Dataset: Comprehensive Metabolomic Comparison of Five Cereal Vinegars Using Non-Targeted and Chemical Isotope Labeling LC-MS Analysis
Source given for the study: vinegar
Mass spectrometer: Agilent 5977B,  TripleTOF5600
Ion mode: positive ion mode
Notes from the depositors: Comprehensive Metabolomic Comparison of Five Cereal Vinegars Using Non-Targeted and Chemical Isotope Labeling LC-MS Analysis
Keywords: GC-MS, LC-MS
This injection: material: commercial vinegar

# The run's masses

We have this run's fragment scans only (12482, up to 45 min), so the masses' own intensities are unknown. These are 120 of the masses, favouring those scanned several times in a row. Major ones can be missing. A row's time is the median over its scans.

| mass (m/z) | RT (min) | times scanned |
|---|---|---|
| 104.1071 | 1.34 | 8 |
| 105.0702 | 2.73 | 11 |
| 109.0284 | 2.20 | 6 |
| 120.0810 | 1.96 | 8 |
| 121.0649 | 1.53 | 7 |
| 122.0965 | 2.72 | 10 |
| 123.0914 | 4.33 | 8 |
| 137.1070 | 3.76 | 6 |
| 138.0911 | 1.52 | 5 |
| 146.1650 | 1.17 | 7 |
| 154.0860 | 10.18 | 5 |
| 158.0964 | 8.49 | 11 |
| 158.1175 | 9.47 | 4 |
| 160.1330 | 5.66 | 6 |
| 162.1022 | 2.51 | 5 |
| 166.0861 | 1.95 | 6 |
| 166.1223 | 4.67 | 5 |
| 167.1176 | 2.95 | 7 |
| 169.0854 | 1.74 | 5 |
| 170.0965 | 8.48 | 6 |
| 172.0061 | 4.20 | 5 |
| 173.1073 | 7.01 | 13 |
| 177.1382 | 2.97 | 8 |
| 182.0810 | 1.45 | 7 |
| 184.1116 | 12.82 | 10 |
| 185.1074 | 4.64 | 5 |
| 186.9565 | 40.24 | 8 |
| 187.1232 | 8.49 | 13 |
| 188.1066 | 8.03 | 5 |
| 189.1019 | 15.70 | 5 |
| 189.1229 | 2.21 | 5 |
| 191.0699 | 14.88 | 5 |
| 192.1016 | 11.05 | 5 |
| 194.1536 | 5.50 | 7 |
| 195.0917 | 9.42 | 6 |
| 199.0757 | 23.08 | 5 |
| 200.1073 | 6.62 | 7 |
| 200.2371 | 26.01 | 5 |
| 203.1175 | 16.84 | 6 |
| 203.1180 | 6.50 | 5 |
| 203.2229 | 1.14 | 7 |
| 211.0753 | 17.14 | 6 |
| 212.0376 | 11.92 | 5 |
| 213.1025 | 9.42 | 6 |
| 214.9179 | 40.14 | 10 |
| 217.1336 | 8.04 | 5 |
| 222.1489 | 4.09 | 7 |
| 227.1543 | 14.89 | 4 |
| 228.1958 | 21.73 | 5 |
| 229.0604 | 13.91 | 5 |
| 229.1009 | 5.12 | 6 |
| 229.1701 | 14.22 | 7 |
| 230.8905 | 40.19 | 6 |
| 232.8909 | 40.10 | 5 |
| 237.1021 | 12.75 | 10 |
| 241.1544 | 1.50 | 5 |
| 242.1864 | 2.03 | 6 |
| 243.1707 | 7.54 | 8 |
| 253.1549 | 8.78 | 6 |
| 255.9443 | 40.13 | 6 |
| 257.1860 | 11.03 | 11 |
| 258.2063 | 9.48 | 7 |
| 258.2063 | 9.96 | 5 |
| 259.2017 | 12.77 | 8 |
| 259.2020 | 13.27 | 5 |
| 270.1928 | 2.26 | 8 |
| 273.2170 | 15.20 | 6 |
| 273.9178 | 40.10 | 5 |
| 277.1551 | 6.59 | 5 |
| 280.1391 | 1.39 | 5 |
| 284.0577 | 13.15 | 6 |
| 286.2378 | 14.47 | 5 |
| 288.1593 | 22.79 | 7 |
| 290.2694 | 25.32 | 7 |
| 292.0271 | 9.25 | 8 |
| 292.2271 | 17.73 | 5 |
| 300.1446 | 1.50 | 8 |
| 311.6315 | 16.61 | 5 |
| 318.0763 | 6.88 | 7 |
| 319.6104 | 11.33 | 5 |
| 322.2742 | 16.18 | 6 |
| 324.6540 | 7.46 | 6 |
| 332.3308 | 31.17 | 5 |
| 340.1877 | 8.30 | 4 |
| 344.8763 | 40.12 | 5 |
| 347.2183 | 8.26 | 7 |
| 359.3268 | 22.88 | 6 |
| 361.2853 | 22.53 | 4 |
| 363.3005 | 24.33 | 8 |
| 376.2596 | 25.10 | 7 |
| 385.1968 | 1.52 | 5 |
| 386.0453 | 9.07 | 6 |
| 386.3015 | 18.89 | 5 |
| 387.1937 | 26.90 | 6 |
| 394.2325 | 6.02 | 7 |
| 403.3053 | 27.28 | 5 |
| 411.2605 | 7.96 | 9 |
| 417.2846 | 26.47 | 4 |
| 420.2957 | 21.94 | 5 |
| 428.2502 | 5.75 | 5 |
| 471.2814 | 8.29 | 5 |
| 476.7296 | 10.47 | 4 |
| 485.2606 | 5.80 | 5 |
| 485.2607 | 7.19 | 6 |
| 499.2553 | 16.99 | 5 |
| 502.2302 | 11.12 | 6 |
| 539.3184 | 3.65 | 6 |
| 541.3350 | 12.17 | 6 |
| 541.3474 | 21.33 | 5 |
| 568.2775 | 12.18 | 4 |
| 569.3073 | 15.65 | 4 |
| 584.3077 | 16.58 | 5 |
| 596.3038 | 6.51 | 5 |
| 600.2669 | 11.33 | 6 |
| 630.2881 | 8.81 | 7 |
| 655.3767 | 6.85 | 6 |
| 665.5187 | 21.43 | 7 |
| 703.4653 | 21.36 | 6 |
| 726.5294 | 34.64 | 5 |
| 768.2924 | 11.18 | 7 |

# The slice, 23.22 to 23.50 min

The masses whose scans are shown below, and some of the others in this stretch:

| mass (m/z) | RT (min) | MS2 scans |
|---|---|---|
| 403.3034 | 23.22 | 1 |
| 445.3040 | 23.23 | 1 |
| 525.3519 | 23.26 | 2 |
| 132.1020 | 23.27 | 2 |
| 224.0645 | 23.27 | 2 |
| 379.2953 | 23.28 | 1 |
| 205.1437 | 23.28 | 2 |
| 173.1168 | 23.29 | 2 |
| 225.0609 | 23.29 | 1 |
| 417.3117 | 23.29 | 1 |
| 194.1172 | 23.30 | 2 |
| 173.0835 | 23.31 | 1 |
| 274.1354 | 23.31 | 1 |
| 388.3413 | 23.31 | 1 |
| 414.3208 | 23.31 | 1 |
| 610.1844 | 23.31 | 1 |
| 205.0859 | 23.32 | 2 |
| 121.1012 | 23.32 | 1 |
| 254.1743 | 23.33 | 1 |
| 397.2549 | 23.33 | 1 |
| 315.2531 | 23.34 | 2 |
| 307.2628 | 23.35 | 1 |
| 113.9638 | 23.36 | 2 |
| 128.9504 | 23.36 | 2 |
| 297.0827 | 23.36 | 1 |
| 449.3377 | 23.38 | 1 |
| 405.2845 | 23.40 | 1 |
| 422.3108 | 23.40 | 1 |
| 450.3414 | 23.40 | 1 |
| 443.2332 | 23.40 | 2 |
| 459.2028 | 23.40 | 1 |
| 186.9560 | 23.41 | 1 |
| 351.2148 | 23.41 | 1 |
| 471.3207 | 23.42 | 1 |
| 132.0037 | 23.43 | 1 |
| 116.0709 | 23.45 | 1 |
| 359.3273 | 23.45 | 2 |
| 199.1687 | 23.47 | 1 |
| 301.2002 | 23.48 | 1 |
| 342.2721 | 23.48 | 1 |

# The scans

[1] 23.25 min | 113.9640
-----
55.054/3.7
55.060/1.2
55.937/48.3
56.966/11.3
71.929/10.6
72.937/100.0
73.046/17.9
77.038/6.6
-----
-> Likely inorganic or metal-containing ion.

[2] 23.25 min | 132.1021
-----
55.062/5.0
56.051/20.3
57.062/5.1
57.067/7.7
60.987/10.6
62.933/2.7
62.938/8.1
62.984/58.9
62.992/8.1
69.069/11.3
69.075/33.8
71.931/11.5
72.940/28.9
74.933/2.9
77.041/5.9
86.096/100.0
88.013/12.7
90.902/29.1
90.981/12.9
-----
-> C6H14NO2+; most likely C6H13NO2 as [M+H]+. No structure assigned. Some main peaks are unassigned, so the spectrum may be mixed.

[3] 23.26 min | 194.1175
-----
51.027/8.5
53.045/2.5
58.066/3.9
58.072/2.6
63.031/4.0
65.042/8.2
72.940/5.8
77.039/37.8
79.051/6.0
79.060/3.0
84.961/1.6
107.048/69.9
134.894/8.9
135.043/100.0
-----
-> Ion formula probably C11H16NO2+. This spectrum alone may not be enough to confirm it.

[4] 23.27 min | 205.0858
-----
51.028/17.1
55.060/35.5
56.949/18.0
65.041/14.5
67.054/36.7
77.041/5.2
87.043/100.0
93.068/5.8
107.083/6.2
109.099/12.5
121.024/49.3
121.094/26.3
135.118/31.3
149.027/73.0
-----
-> Ion formula probably C12H13O3+. Some main peaks are unassigned, so the spectrum may be mixed.

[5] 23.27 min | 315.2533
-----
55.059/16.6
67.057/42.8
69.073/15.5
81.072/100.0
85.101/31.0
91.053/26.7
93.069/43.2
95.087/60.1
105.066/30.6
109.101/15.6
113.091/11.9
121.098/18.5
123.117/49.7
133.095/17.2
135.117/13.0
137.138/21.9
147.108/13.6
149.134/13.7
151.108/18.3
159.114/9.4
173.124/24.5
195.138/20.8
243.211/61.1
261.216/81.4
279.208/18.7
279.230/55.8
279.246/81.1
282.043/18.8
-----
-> C18H35O4+; most likely C18H34O4 as [M+H]+. No structure assigned. Some main peaks are unassigned, so the spectrum may be mixed.

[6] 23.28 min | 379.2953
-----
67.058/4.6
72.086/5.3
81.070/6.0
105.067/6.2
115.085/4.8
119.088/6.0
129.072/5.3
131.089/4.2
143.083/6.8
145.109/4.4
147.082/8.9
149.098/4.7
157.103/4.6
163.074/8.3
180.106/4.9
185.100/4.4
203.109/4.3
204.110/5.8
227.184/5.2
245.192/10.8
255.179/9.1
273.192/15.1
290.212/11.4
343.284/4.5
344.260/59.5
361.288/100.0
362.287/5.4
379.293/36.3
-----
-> Formula candidates: C22H39N2O3+ 0.96. If right, neutral C22H38N2O3, [M+H]+. Assuming C22H39N2O3+: fragments: 361.288 C22H37N2O2+, 344.260 C22H34NO2+, 290.212 C18H28NO2+, 245.192 C17H25O+, 81.070 C6H9+. Losses from the precursor: H2O to 361.288, H2O + NH3 to 344.260.

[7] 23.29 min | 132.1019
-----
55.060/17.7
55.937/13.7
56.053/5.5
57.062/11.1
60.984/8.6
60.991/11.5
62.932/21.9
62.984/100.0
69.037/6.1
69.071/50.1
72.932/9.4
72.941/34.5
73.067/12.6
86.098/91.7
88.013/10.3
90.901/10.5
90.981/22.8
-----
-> C6H14NO2+; most likely C6H13NO2 as [M+H]+. No structure assigned. Some main peaks are unassigned, so the spectrum may be mixed.

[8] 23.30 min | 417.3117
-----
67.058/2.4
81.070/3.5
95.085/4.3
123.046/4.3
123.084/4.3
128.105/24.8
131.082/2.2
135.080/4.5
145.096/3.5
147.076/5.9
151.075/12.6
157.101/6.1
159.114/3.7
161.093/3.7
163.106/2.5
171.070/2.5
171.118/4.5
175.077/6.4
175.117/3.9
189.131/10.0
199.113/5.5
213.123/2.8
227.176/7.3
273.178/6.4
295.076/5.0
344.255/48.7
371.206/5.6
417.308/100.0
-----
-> By mass alone: 171.118 C13H15+, 157.101 C12H13+, 147.076 C5H11N2O3+, 145.096 C6H13N2O2+, 95.085 C7H11+, 81.070 C6H9+.

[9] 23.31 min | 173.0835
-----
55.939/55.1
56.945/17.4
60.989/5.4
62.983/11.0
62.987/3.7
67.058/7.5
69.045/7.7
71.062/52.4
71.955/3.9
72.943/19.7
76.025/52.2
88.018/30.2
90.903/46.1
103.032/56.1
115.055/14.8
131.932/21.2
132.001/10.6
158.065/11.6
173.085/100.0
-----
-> By mass alone: 115.055 C9H7+, 69.045 C3H5N2+.

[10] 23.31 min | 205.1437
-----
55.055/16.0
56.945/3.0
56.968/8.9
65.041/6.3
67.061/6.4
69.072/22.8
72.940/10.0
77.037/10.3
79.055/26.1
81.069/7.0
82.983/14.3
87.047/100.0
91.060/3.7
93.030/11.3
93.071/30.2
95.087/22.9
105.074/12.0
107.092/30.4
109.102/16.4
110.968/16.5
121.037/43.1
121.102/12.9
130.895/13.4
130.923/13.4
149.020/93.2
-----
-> Ion formula probably C10H21O4+. Some main peaks are unassigned, so the spectrum may be mixed.

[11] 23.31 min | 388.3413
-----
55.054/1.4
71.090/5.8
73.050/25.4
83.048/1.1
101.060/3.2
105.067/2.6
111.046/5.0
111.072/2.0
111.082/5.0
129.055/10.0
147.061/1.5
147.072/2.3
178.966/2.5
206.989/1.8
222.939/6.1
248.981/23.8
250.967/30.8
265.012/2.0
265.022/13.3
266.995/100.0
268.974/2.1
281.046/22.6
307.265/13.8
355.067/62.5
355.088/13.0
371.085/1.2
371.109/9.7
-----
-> Likely siloxane background ion.

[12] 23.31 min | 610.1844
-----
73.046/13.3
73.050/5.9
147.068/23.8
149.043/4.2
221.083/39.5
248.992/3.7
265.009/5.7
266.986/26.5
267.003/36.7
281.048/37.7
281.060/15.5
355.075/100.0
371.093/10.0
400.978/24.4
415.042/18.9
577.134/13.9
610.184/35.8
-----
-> Likely siloxane background ion.

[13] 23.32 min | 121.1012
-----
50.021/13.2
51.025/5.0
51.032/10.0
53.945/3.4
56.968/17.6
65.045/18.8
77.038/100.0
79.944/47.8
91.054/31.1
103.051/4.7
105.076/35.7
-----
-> Composition C9H13+; not identified further. Some main peaks are unassigned, so the spectrum may be mixed.

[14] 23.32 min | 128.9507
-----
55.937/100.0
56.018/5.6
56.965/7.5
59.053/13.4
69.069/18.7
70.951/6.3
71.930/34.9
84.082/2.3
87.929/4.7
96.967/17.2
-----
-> Likely inorganic or metal-containing ion.

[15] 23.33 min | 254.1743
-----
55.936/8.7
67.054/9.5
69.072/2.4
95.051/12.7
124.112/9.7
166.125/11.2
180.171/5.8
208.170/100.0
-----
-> C14H24NO3+; most likely C14H23NO3 as [M+H]+. No structure assigned.
Candidates for C14H23NO3 [M+H]+, with the chance of each: CC(C)C1CC(C2CC(C(C)C)C(=O)O2)NC1=O: 0.07; CC(C)CC(NC1=CC(=O)CC(C)(C)C1)C(=O)O (in silico): 0.03; other: 0.90
Peaks: 208.170 = C13H22NO+ loss of CH2O2; 124.112 = C8H14N+ loss of C6H10O3; 67.054 = C5H7+ loss of C9H17NO3

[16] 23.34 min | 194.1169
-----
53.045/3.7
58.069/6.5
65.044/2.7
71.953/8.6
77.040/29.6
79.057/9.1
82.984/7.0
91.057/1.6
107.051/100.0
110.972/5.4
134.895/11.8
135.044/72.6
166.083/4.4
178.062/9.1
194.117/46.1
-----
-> Ion formula probably C11H16NO2+. This spectrum alone may not be enough to confirm it.

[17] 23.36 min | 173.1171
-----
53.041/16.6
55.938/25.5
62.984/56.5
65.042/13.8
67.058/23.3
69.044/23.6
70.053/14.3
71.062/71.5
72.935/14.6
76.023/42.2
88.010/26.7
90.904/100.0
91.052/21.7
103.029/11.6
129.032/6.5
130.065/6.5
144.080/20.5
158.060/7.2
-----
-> No confident match or formula.

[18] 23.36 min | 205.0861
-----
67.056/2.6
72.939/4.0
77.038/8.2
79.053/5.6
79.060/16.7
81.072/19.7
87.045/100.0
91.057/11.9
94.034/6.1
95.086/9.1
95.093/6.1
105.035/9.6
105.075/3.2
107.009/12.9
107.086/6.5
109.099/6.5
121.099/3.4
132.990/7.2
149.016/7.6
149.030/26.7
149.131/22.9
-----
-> Ion formula probably C12H13O3+. Some main peaks are unassigned, so the spectrum may be mixed.

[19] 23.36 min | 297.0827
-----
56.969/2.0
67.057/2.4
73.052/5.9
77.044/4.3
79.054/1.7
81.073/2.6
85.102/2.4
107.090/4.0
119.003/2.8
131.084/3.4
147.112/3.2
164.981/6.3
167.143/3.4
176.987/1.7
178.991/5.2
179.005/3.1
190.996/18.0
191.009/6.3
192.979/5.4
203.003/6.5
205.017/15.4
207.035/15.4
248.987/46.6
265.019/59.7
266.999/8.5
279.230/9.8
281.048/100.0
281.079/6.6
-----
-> Likely siloxane background ion.

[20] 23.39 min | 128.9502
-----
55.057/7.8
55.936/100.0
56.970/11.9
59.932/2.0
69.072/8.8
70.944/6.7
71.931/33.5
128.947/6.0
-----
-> Likely inorganic or metal-containing ion.

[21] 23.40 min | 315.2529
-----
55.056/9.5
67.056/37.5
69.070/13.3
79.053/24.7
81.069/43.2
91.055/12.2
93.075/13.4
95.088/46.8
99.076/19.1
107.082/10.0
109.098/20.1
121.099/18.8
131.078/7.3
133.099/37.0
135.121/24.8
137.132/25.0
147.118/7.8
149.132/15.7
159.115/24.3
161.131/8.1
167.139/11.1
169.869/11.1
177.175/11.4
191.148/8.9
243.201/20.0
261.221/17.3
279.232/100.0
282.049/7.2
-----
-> Composition C18H35O4+; not identified further. This scan alone may not settle the call. Some main peaks are unassigned, so the spectrum may be mixed.

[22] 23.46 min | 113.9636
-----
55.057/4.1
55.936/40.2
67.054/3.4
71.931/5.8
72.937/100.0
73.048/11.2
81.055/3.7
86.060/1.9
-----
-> Likely inorganic or metal-containing ion.

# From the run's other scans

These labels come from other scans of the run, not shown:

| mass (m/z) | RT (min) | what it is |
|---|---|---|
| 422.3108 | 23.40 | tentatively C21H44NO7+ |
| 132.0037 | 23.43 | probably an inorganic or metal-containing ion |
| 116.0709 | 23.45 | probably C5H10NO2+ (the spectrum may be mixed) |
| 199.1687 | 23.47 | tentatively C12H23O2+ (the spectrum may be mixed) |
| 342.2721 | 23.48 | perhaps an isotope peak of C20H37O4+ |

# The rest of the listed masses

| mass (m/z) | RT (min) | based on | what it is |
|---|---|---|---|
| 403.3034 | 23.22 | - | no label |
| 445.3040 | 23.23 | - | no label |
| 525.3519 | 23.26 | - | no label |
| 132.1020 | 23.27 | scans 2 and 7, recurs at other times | probably C6H13NO2 [M+H]+ (the spectrum may be mixed) (perhaps background, or a peak's tail) |
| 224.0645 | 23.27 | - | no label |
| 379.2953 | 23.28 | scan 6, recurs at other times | no label (perhaps background, or a peak's tail) |
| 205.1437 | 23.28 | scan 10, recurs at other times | tentatively C10H21O4+ (the spectrum may be mixed) (perhaps background, or a peak's tail) |
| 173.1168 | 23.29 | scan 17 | no label |
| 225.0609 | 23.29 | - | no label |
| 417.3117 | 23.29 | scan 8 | no label |
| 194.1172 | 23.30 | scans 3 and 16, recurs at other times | tentatively C11H16NO2+ (perhaps background, or a peak's tail) |
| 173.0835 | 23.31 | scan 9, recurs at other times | no label (perhaps background, or a peak's tail) |
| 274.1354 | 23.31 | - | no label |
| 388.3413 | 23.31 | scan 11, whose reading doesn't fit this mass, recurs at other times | no label (perhaps background, or a peak's tail) |
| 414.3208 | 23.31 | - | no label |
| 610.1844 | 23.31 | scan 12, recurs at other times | probably a siloxane background ion (perhaps background, or a peak's tail) |
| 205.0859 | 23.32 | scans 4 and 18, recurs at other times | tentatively C12H13O3+ (the spectrum may be mixed) (perhaps background, or a peak's tail) |
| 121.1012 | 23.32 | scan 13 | probably C9H13+ (the spectrum may be mixed) |
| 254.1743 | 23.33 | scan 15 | probably C14H23NO3 [M+H]+ |
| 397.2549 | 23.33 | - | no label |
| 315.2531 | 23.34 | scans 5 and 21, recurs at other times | probably C18H34O4 [M+H]+ (the spectrum may be mixed) (perhaps background, or a peak's tail) |
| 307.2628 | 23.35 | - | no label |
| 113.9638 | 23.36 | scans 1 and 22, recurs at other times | probably an inorganic or metal-containing ion (perhaps background, or a peak's tail) |
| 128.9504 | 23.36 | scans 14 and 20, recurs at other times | probably an inorganic or metal-containing ion (perhaps background, or a peak's tail) |
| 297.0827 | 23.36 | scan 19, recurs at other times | probably a siloxane background ion (perhaps background, or a peak's tail) |
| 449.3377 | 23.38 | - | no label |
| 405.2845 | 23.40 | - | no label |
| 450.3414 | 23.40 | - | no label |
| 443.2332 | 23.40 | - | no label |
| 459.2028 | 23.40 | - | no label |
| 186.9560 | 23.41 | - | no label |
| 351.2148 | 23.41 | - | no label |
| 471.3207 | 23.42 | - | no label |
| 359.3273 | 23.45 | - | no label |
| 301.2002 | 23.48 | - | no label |